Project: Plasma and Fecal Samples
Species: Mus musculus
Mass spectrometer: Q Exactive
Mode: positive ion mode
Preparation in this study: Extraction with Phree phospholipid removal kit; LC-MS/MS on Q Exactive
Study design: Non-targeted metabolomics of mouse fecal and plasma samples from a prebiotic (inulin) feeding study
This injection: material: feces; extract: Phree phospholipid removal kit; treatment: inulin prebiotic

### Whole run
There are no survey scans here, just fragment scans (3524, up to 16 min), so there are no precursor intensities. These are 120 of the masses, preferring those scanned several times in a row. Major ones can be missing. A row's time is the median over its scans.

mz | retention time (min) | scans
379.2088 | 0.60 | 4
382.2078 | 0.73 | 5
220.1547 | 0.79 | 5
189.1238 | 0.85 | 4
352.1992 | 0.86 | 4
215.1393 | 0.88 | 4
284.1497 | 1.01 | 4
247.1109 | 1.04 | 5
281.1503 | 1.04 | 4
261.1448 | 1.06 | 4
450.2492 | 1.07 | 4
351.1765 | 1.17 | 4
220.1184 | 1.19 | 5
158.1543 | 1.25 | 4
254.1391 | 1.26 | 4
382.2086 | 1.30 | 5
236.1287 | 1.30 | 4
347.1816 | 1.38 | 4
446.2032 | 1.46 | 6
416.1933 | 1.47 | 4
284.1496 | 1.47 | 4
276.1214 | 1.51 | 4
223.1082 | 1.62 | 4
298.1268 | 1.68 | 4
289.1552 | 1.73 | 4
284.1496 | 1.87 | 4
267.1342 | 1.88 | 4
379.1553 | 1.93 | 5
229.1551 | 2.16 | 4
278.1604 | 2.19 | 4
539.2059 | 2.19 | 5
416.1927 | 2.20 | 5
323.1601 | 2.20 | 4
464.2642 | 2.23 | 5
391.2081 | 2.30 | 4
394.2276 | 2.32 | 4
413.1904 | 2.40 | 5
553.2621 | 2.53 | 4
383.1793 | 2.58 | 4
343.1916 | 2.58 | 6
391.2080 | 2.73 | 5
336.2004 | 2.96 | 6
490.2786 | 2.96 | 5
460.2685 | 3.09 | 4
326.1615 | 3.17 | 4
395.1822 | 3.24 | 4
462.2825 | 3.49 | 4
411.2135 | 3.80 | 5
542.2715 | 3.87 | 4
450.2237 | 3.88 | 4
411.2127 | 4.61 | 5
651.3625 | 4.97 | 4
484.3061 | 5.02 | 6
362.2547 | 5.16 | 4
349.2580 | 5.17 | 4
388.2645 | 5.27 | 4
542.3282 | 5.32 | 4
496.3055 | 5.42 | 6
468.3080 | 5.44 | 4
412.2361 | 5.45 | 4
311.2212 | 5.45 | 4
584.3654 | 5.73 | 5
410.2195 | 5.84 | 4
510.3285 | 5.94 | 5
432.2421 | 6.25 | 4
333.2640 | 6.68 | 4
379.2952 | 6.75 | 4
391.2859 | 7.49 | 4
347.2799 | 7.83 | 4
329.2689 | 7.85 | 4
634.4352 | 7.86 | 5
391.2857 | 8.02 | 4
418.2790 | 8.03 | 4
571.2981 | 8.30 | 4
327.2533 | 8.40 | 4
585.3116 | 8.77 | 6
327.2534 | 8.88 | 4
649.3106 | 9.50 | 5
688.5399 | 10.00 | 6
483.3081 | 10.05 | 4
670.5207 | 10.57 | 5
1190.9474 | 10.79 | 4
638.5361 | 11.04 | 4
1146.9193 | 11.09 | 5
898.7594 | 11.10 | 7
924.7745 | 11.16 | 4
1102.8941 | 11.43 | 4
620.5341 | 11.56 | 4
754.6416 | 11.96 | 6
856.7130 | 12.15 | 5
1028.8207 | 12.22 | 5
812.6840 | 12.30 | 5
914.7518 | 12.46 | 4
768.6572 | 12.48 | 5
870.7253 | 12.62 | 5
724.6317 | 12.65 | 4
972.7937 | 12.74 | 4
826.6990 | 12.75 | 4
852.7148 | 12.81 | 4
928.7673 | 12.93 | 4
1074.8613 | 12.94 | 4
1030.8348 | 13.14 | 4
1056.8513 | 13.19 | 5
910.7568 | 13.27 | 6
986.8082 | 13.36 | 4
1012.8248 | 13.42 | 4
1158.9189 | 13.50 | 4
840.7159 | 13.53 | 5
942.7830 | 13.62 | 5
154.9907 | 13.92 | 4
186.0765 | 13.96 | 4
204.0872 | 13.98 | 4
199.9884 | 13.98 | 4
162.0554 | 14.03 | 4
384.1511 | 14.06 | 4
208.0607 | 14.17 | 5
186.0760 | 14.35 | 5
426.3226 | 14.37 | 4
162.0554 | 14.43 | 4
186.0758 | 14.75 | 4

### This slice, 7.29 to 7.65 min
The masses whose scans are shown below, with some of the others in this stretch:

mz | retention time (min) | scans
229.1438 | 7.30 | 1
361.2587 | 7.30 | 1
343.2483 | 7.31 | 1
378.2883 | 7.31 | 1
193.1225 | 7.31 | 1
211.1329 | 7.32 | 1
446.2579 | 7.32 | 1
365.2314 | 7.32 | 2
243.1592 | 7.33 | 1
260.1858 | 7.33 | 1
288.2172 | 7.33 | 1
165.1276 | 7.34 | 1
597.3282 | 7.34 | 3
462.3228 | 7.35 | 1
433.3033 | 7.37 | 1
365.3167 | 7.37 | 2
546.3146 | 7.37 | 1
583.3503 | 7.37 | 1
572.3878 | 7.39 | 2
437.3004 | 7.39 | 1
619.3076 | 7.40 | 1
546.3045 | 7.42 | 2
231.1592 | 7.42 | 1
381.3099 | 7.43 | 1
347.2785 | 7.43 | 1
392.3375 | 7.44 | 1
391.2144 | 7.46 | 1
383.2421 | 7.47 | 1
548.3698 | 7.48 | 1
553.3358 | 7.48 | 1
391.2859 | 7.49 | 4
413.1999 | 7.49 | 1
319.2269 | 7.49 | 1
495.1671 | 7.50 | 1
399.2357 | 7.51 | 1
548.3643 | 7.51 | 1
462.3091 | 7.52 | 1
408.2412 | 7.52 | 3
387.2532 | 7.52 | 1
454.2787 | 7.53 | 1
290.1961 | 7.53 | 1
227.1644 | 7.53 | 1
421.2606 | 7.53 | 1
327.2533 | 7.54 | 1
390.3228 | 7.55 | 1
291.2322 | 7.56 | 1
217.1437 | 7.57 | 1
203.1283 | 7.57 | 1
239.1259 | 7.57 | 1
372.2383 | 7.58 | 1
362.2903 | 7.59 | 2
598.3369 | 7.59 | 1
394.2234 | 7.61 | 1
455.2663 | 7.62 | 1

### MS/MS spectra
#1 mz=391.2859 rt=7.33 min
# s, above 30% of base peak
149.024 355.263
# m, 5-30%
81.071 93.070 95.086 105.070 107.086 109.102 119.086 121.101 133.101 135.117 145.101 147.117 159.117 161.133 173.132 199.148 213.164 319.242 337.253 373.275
Likely 12-Ketolithocholic acid, CC(CCC(=O)O)C1CCC2C3CCC4CC(O)CCC4(C)C3CC(=O)C12C or a close isomer (C24H38O4, [M+H]+). Confidence 0.75. Likely class: Steroids and steroid derivatives.
Structure candidates for C24H38O4 [M+H]+, most likely first: 12-Ketolithocholic acid, CC(CCC(=O)O)C1CCC2C3CCC4CC(O)CCC4(C)C3CC(=O)C12C, p=19%; 3beta-Hydroxy-11-oxo-5beta-cholan-24-oic Acid, CC(CCC(=O)O)C1CCC2C3CCC4CC(O)CCC4(C)C3C(=O)CC12C, p=12%; 3alpha,7beta-Dihydroxy-5beta-chol-22-en-24-oic Acid, CC(C=CC(=O)O)C1CCC2C3C(O)CC4CC(O)CCC4(C)C3CCC12C, p=6%; 7beta-Hydroxy-12-oxo-5beta-cholan-24-oic Acid, CC(CCC(=O)O)C1CCC2C3C(O)CC4CCCCC4(C)C3CC(=O)C12C, p=5%; none of these, p=58%
Assigned peaks: m/z 81.071 C6H9+; m/z 93.070 C7H9+; m/z 95.086 C7H11+; m/z 105.070 C8H9+; m/z 107.086 C8H11+; m/z 109.102 C8H13+; m/z 119.086 C9H11+; m/z 121.101 C9H13+; m/z 133.101 C10H13+; m/z 135.117 C10H15+; m/z 145.101 C11H13+; m/z 147.117 C11H15+; m/z 149.024 C8H5O3+; m/z 159.117 C12H15+; m/z 161.133 C12H17+; m/z 173.132 C13H17+; m/z 199.148 C15H19+; m/z 213.164 C16H21+; m/z 319.242 C24H31+; m/z 337.253 C24H33O+; m/z 355.263 C24H35O2+; m/z 373.275 C24H37O3+

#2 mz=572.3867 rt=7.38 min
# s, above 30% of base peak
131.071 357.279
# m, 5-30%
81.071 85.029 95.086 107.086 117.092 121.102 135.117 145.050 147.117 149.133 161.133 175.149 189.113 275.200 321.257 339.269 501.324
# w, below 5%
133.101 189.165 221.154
Ranked ion formulas (unconfirmed): C34H55NO4P+, score 0.27. Small ions: 161.133 C12H17+, 149.133 C11H17+, 147.117 C11H15+, 135.117 C10H15+, 131.071 C6H11O3+, 121.102 C9H13+, 117.092 C6H13O2+, 107.086 C8H11+, 95.086 C7H11+, 85.029 C4H5O2+, 81.071 C6H9+.

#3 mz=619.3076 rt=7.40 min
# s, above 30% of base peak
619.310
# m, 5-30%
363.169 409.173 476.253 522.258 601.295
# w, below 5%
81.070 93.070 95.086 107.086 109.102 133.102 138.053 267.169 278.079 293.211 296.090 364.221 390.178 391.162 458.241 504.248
Small ions: 133.102 C10H13+, 109.102 C8H13+, 107.086 C8H11+, 95.086 C7H11+, 93.070 C7H9+, 81.070 C6H9+.

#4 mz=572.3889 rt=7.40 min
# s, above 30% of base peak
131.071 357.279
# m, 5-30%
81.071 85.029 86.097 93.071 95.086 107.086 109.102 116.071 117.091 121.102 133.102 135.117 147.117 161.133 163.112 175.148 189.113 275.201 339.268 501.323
Small ions: 161.133 C12H17+, 147.117 C11H15+, 135.117 C10H15+, 133.102 C10H13+, 131.071 C6H11O3+, 121.102 C9H13+, 117.091 C6H13O2+, 116.071 C5H10NO2+, 109.102 C8H13+, 107.086 C8H11+, 95.086 C7H11+, 93.071 C7H9+, 86.097 C5H12N+, 85.029 C4H5O2+, 81.071 C6H9+. Often a marker: 86.097 (leucine or isoleucine immonium); isomers are possible.

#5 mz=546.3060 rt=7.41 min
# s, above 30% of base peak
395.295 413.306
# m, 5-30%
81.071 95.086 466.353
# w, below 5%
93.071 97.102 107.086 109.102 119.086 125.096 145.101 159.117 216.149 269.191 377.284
Ion formula C27H48NO8S+; adduct and structure open.

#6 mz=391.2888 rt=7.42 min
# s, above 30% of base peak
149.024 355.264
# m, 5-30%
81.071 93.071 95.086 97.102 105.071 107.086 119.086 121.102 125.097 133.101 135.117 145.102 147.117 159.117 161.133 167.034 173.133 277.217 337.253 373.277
Small ions: 173.133 C13H17+, 161.133 C12H17+, 159.117 C12H15+, 147.117 C11H15+, 145.102 C11H13+, 135.117 C10H15+, 133.101 C10H13+, 125.097 C8H13O+, 121.102 C9H13+, 119.086 C9H11+, 107.086 C8H11+, 105.071 C8H9+, 97.102 C7H13+, 95.086 C7H11+, 93.071 C7H9+, 81.071 C6H9+.

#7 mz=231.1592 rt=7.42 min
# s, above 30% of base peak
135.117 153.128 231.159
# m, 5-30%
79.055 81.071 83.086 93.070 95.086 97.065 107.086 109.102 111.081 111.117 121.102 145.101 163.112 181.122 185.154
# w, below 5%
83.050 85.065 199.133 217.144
[M+H]+ of C12H22O4; a weak lead is 11-methoxy-11-oxoundecanoic acid, COC(=O)CCCCCCCCCC(=O)O or something close to it. Confidence 0.51.
Structure candidates for C12H22O4 [M+H]+, most likely first: 11-methoxy-11-oxoundecanoic acid, COC(=O)CCCCCCCCCC(=O)O, p=17%; Dodecanedioic acid, O=C(O)CCCCCCCCCCC(=O)O, p=13%; none of these, p=70%
Assigned peaks: m/z 79.055 C6H7+; m/z 81.071 C6H9+; m/z 83.086 C6H11+; m/z 85.065 C5H9O+; m/z 93.070 C7H9+; m/z 95.086 C7H11+; m/z 97.065 C6H9O+; m/z 107.086 C8H11+; m/z 109.102 C8H13+; m/z 111.081 C7H11O+; m/z 111.117 C8H15+; m/z 121.102 C9H13+; m/z 135.117 C10H15+; m/z 145.101 C11H13+; m/z 153.128 C10H17O+; m/z 163.112 C11H15O+; m/z 181.122 C11H17O2+; m/z 185.154 C11H21O2+; m/z 217.144 C11H21O4+; m/z 231.159 C12H23O4+ precursor

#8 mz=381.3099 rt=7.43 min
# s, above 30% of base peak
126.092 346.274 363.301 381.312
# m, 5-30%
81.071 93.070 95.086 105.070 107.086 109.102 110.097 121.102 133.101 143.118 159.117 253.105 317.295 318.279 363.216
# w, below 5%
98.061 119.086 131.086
Best ion formula, uncertain: C22H41N2O3+. This scan alone may not settle the call. Confidence 0.79.
Assigned peaks: m/z 81.071 C6H9+; m/z 93.070 C7H9+; m/z 95.086 C7H11+; m/z 98.061 C5H8NO+; m/z 105.070 C8H9+; m/z 107.086 C8H11+; m/z 109.102 C8H13+; m/z 110.097 C7H12N+; m/z 119.086 C9H11+; m/z 121.102 C9H13+; m/z 126.092 C7H12NO+; m/z 131.086 C10H11+; m/z 133.101 C10H13+; m/z 143.118 C7H15N2O+; m/z 159.117 C12H15+; m/z 317.295 C21H37N2+; m/z 318.279 C21H36NO+; m/z 346.274 C22H36NO2+; m/z 363.301 C22H39N2O2+; m/z 381.312 C22H41N2O3+ precursor

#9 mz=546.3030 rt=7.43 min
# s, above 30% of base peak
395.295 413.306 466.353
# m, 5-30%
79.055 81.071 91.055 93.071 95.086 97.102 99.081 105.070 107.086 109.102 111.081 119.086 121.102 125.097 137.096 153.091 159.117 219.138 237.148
Small ions: 159.117 C12H15+, 125.097 C8H13O+, 121.102 C9H13+, 119.086 C9H11+, 111.081 C7H11O+, 109.102 C8H13+, 107.086 C8H11+, 105.070 C8H9+, 99.081 C6H11O+, 97.102 C7H13+, 95.086 C7H11+, 93.071 C7H9+, 91.055 C7H7+, 81.071 C6H9+, 79.055 C6H7+.

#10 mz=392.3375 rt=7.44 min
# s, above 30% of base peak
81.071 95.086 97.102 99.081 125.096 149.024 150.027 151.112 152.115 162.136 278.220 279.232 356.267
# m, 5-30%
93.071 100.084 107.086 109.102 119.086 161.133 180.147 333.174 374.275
Small ions: 161.133 C12H17+, 125.096 C8H13O+, 119.086 C9H11+, 109.102 C8H13+, 107.086 C8H11+, 99.081 C6H11O+, 97.102 C7H13+, 95.086 C7H11+, 93.071 C7H9+, 81.071 C6H9+.

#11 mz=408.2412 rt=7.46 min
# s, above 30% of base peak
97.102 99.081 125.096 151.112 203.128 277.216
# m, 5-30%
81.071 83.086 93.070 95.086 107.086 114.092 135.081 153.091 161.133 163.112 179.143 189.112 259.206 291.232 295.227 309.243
Ranked ion formulas (unconfirmed): C19H38NO6S+, score 0.78. Assuming C19H38NO6S+: fragments: 309.243 C19H33O3+, 295.227 C18H31O3+, 277.216 C18H29O2+, 259.206 C18H27O+, 203.128 C10H19O4+, 189.112 C9H17O4+, 179.143 C12H19O+, 163.112 C11H15O+, 161.133 C12H17+, 153.091 C9H13O2+, 151.112 C10H15O+, 135.081 C9H11O+, 125.096 C8H13O+, 114.092 C6H12NO+, 107.086 C8H11+, 99.081 C6H11O+, 97.102 C7H13+, 95.086 C7H11+, 93.070 C7H9+, 83.086 C6H11+, 81.071 C6H9+.

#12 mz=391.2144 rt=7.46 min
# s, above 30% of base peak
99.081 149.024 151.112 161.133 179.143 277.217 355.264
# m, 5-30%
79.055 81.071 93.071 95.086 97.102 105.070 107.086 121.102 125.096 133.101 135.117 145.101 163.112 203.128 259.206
Ranked ion formulas (unconfirmed): C21H32N2O3P+, score 0.21. Small ions: 161.133 C12H17+, 145.101 C11H13+, 135.117 C10H15+, 133.101 C10H13+, 125.096 C8H13O+, 121.102 C9H13+, 107.086 C8H11+, 105.070 C8H9+, 99.081 C6H11O+, 97.102 C7H13+, 95.086 C7H11+, 93.071 C7H9+, 81.071 C6H9+, 79.055 C6H7+.

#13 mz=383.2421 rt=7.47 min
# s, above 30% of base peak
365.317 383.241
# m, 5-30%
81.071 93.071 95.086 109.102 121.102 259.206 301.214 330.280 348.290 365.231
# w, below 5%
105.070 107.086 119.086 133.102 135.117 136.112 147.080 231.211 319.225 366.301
Precursor loses H2O to 365.231. Small ions: 136.112 C9H14N+, 135.117 C10H15+, 133.102 C10H13+, 121.102 C9H13+, 119.086 C9H11+, 109.102 C8H13+, 107.086 C8H11+, 105.070 C8H9+, 95.086 C7H11+, 93.071 C7H9+, 81.071 C6H9+.

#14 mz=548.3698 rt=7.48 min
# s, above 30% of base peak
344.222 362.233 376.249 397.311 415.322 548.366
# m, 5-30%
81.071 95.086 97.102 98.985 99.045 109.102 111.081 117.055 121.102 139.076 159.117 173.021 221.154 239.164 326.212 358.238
Ranked ion formulas (unconfirmed): C30H50N3O6+, score 0.41. Small ions: 159.117 C12H15+, 121.102 C9H13+, 117.055 C5H9O3+, 111.081 C7H11O+, 109.102 C8H13+, 99.045 C5H7O2+, 97.102 C7H13+, 95.086 C7H11+, 81.071 C6H9+.

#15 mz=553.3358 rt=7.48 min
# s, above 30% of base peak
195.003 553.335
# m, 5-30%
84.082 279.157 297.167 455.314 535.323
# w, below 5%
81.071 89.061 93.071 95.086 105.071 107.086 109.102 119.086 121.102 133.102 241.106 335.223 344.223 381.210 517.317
Small ions: 133.102 C10H13+, 121.102 C9H13+, 119.086 C9H11+, 109.102 C8H13+, 107.086 C8H11+, 105.071 C8H9+, 95.086 C7H11+, 93.071 C7H9+, 84.082 C5H10N+, 81.071 C6H9+.

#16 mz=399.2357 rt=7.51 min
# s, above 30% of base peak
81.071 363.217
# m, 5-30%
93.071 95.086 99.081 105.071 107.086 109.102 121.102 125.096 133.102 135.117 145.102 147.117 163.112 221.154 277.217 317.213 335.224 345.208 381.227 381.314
Ion formula C21H35O7+; adduct and structure open. Confidence 0.99.
Assigned peaks: m/z 81.071 C6H9+; m/z 93.071 C7H9+; m/z 95.086 C7H11+; m/z 99.081 C6H11O+; m/z 105.071 C8H9+; m/z 107.086 C8H11+; m/z 109.102 C8H13+; m/z 121.102 C9H13+; m/z 125.096 C8H13O+; m/z 133.102 C10H13+; m/z 135.117 C10H15+; m/z 145.102 C11H13+; m/z 147.117 C11H15+; m/z 163.112 C11H15O+; m/z 221.154 C14H21O2+; m/z 277.217 C18H29O2+; m/z 317.213 C20H29O3+; m/z 335.224 C20H31O4+; m/z 345.208 C21H29O4+; m/z 363.217 C21H31O5+; m/z 381.227 C21H33O6+

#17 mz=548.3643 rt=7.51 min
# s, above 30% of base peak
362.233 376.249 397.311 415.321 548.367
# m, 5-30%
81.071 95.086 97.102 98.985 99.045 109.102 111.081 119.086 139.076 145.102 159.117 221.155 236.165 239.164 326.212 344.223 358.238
Best ion formula, uncertain: C24H54NO12+. The call may need more than this one scan.

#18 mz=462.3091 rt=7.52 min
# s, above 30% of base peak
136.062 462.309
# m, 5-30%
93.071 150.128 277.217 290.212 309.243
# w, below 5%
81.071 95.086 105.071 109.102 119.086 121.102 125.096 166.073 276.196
Small ions: 150.128 C10H16N+, 93.071 C7H9+.

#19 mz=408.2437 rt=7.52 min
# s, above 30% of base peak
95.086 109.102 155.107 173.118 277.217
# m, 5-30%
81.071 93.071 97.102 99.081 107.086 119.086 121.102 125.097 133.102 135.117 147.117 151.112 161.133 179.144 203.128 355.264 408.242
Best ion formula, uncertain: C19H38NO6S+. This scan alone may not settle the call. Confidence 0.71.
Assigned peaks: m/z 81.071 C6H9+; m/z 93.071 C7H9+; m/z 95.086 C7H11+; m/z 97.102 C7H13+; m/z 99.081 C6H11O+; m/z 107.086 C8H11+; m/z 109.102 C8H13+; m/z 119.086 C9H11+; m/z 121.102 C9H13+; m/z 125.097 C8H13O+; m/z 133.102 C10H13+; m/z 135.117 C10H15+; m/z 147.117 C11H15+; m/z 151.112 C10H15O+; m/z 155.107 C9H15O2+; m/z 161.133 C12H17+; m/z 173.118 C9H17O3+; m/z 179.144 C12H19O+; m/z 203.128 C10H19O4+; m/z 277.217 C18H29O2+; m/z 408.242 C19H38NO6S+ precursor

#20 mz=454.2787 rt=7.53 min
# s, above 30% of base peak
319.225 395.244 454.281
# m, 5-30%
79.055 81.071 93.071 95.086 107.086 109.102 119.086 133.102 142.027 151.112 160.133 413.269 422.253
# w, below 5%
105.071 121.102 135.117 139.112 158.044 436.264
Best ion formula, uncertain: C23H37N5NaO3+. Another ion of the same compound would help confirm this. Confidence 0.72.
Assigned peaks: m/z 79.055 C6H7+; m/z 81.071 C6H9+; m/z 93.071 C7H9+; m/z 95.086 C7H11+; m/z 105.071 C8H9+; m/z 107.086 C8H11+; m/z 109.102 C8H13+; m/z 119.086 C9H11+; m/z 121.102 C9H13+; m/z 133.102 C10H13+; m/z 135.117 C10H15+; m/z 139.112 C9H15O+; m/z 142.027 C7H5NNaO+; m/z 151.112 C10H15O+; m/z 158.044 C5H5N5Na+; m/z 160.133 C8H18NO2+; m/z 319.225 C18H32NaO3+; m/z 422.253 C22H33N5NaO2+; m/z 454.281 C23H37N5NaO3+ precursor

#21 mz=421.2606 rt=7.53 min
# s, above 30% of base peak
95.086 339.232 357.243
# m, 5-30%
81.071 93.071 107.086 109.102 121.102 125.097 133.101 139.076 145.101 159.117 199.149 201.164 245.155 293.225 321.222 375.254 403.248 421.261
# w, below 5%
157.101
C24H37O6+; most likely C24H36O6 as [M+H]+. No structure assigned. Confidence 0.89. Likely class: Steroids and steroid derivatives.
Assigned peaks: m/z 81.071 C6H9+; m/z 93.071 C7H9+; m/z 95.086 C7H11+; m/z 107.086 C8H11+; m/z 109.102 C8H13+; m/z 121.102 C9H13+; m/z 125.097 C8H13O+; m/z 133.101 C10H13+; m/z 139.076 C8H11O2+; m/z 145.101 C11H13+; m/z 157.101 C12H13+; m/z 159.117 C12H15+; m/z 199.149 C15H19+; m/z 201.164 C15H21+; m/z 245.155 C16H21O2+; m/z 321.222 C23H29O+; m/z 339.232 C23H31O2+; m/z 357.243 C23H33O3+; m/z 375.254 C23H35O4+; m/z 403.248 C24H35O5+; m/z 421.261 C24H37O6+ precursor

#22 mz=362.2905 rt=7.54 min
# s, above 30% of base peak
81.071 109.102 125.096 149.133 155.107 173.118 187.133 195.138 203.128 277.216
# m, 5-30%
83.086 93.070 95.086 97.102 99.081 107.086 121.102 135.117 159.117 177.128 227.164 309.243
C19H40NO5+; most likely C19H36O5 as [M+NH4]+. No structure assigned. Confidence 0.96. Likely class: Fatty Acyls.
Assigned peaks: m/z 81.071 C6H9+; m/z 83.086 C6H11+; m/z 93.070 C7H9+; m/z 95.086 C7H11+; m/z 97.102 C7H13+; m/z 99.081 C6H11O+; m/z 107.086 C8H11+; m/z 109.102 C8H13+; m/z 121.102 C9H13+; m/z 125.096 C8H13O+; m/z 135.117 C10H15+; m/z 149.133 C11H17+; m/z 155.107 C9H15O2+; m/z 159.117 C12H15+; m/z 173.118 C9H17O3+; m/z 177.128 C12H17O+; m/z 187.133 C10H19O3+; m/z 195.138 C12H19O2+; m/z 203.128 C10H19O4+; m/z 277.216 C18H29O2+; m/z 309.243 C19H33O3+

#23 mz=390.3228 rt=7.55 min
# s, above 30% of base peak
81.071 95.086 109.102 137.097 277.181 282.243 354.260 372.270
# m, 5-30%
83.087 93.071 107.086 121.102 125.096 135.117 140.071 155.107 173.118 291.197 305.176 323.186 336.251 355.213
Small ions: 173.118 C9H17O3+, 155.107 C9H15O2+, 140.071 C7H10NO2+, 137.097 C9H13O+, 135.117 C10H15+, 125.096 C8H13O+, 121.102 C9H13+, 109.102 C8H13+, 107.086 C8H11+, 95.086 C7H11+, 93.071 C7H9+, 83.087 C6H11+, 81.071 C6H9+.

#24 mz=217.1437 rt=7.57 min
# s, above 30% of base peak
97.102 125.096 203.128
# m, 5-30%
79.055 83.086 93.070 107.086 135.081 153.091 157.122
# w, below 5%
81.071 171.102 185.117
Likely Dimethyl azelate, COC(=O)CCCCCCCC(=O)OC (C11H20O4, [M+H]+). Confidence 0.71.
Structure candidates for C11H20O4 [M+H]+, most likely first: Dimethyl azelate, COC(=O)CCCCCCCC(=O)OC, p=71%; 10-Methoxy-10-oxodecanoic acid, COC(=O)CCCCCCCCC(=O)O, p=4%; none of these, p=25%
Assigned peaks: m/z 79.055 C6H7+; m/z 81.071 C6H9+; m/z 83.086 C6H11+; m/z 93.070 C7H9+; m/z 97.102 C7H13+; m/z 107.086 C8H11+; m/z 125.096 C8H13O+; m/z 135.081 C9H11O+; m/z 153.091 C9H13O2+; m/z 157.122 C9H17O2+ (piece *CCCCCCCC(=O)OC); m/z 203.128 C10H19O4+

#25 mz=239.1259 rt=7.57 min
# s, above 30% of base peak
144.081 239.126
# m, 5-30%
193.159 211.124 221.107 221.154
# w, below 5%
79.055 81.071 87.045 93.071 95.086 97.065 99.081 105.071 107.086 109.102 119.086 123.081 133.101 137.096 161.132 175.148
Elutes with scan 24, and the two masses fit one molecule, C11H20O4, as [M+H]+ there and [M+Na]+ here. That would make the ion C11H20NaO4+.

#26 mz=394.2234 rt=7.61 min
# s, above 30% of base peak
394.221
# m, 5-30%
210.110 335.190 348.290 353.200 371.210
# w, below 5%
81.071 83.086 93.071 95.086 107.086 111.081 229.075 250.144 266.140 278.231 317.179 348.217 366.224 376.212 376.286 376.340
Precursor loses CH2O2 to 348.217. Small ions: 111.081 C7H11O+, 107.086 C8H11+, 95.086 C7H11+, 93.071 C7H9+, 83.086 C6H11+, 81.071 C6H9+.

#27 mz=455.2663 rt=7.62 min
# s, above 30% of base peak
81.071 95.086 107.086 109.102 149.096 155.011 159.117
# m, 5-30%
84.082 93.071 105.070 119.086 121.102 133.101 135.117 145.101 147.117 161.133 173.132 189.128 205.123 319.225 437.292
Ranked ion formulas (unconfirmed): C25H35N4O4+, score 0.19. Small ions: 173.132 C13H17+, 161.133 C12H17+, 159.117 C12H15+, 147.117 C11H15+, 145.101 C11H13+, 135.117 C10H15+, 133.101 C10H13+, 121.102 C9H13+, 119.086 C9H11+, 109.102 C8H13+, 107.086 C8H11+, 105.070 C8H9+, 95.086 C7H11+, 93.071 C7H9+, 84.082 C5H10N+, 81.071 C6H9+. Often a marker: 84.082 (lysine or pipecolate immonium); isomers are possible.

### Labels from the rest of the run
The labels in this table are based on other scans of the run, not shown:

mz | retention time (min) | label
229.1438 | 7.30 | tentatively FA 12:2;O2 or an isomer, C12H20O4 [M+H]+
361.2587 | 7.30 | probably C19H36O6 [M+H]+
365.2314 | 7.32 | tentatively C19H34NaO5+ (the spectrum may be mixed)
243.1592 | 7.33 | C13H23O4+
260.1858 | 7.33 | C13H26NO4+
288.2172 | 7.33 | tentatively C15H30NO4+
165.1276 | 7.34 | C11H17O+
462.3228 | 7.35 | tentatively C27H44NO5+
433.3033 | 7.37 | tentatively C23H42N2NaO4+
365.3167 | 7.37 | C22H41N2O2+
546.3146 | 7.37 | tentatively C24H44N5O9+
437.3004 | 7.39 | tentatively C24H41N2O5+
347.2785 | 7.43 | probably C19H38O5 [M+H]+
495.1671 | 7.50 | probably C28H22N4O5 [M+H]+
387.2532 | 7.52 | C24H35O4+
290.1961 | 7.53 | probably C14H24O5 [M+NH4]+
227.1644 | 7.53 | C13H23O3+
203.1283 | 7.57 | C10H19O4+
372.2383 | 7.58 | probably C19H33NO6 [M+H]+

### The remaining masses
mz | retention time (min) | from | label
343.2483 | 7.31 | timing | probably [M+H-H2O]+ of the molecule that gives 361.2587 (C19H36O6)
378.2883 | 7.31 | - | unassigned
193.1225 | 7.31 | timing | probably [M+H-2H2O]+ of the molecule that gives 229.1438 (tentatively FA 12:2;O2 or an isomer)
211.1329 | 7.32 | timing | probably [M+H-H2O]+ of the molecule that gives 229.1438 (tentatively FA 12:2;O2 or an isomer)
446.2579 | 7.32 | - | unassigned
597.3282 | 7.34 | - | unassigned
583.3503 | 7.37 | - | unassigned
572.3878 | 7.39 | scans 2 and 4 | unassigned
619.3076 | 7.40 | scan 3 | unassigned
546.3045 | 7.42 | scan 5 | probably C27H48NO8S+
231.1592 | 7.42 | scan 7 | tentatively 11-methoxy-11-oxoundecanoic acid or an isomer, C12H22O4 [M+H]+
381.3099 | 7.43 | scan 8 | tentatively C22H41N2O3+
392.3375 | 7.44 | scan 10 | unassigned
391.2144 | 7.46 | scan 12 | unassigned
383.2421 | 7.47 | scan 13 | unassigned
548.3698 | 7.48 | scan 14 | unassigned
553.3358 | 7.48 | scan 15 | unassigned
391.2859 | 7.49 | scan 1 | likely 12-Ketolithocholic acid or an isomer, C24H38O4 [M+H]+
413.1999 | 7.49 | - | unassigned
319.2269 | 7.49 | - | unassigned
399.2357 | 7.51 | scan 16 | C21H35O7+
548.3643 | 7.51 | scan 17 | tentatively C24H54NO12+
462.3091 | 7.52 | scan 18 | unassigned
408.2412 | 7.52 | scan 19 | tentatively C19H38NO6S+
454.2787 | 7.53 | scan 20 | tentatively C23H37N5NaO3+
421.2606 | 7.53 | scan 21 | probably C24H36O6 [M+H]+
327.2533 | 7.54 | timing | probably [M+H-H2O]+ of the molecule that gives 362.2903 (C19H36O5)
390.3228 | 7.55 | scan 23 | unassigned
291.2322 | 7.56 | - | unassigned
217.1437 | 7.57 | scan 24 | likely Dimethyl azelate, C11H20O4 [M+H]+
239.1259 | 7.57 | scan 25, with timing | probably [M+Na]+ of the molecule that gives 217.1437 (likely Dimethyl azelate)
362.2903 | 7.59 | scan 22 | probably C19H36O5 [M+NH4]+
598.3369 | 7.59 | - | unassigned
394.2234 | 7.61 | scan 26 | unassigned
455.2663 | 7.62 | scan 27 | unassigned

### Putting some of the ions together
- At 7.30 min, 3 masses probably come from one molecule, tentatively FA 12:2;O2 or an isomer (C12H20O4): 229.1438 [M+H]+, 211.1329 [M+H-H2O]+ and 193.1225 [M+H-2H2O]+.
- At 7.30 min, 2 masses probably come from one molecule, C19H36O6: 361.2587 [M+H]+ and 343.2483 [M+H-H2O]+.
- At 7.57 min, 2 masses probably come from one molecule, likely Dimethyl azelate (C11H20O4): 217.1437 [M+H]+ and 239.1259 [M+Na]+.
- At 7.59 min, 2 masses probably come from one molecule, C19H36O5: 362.2903 [M+NH4]+ and 327.2533 [M+H-H2O]+.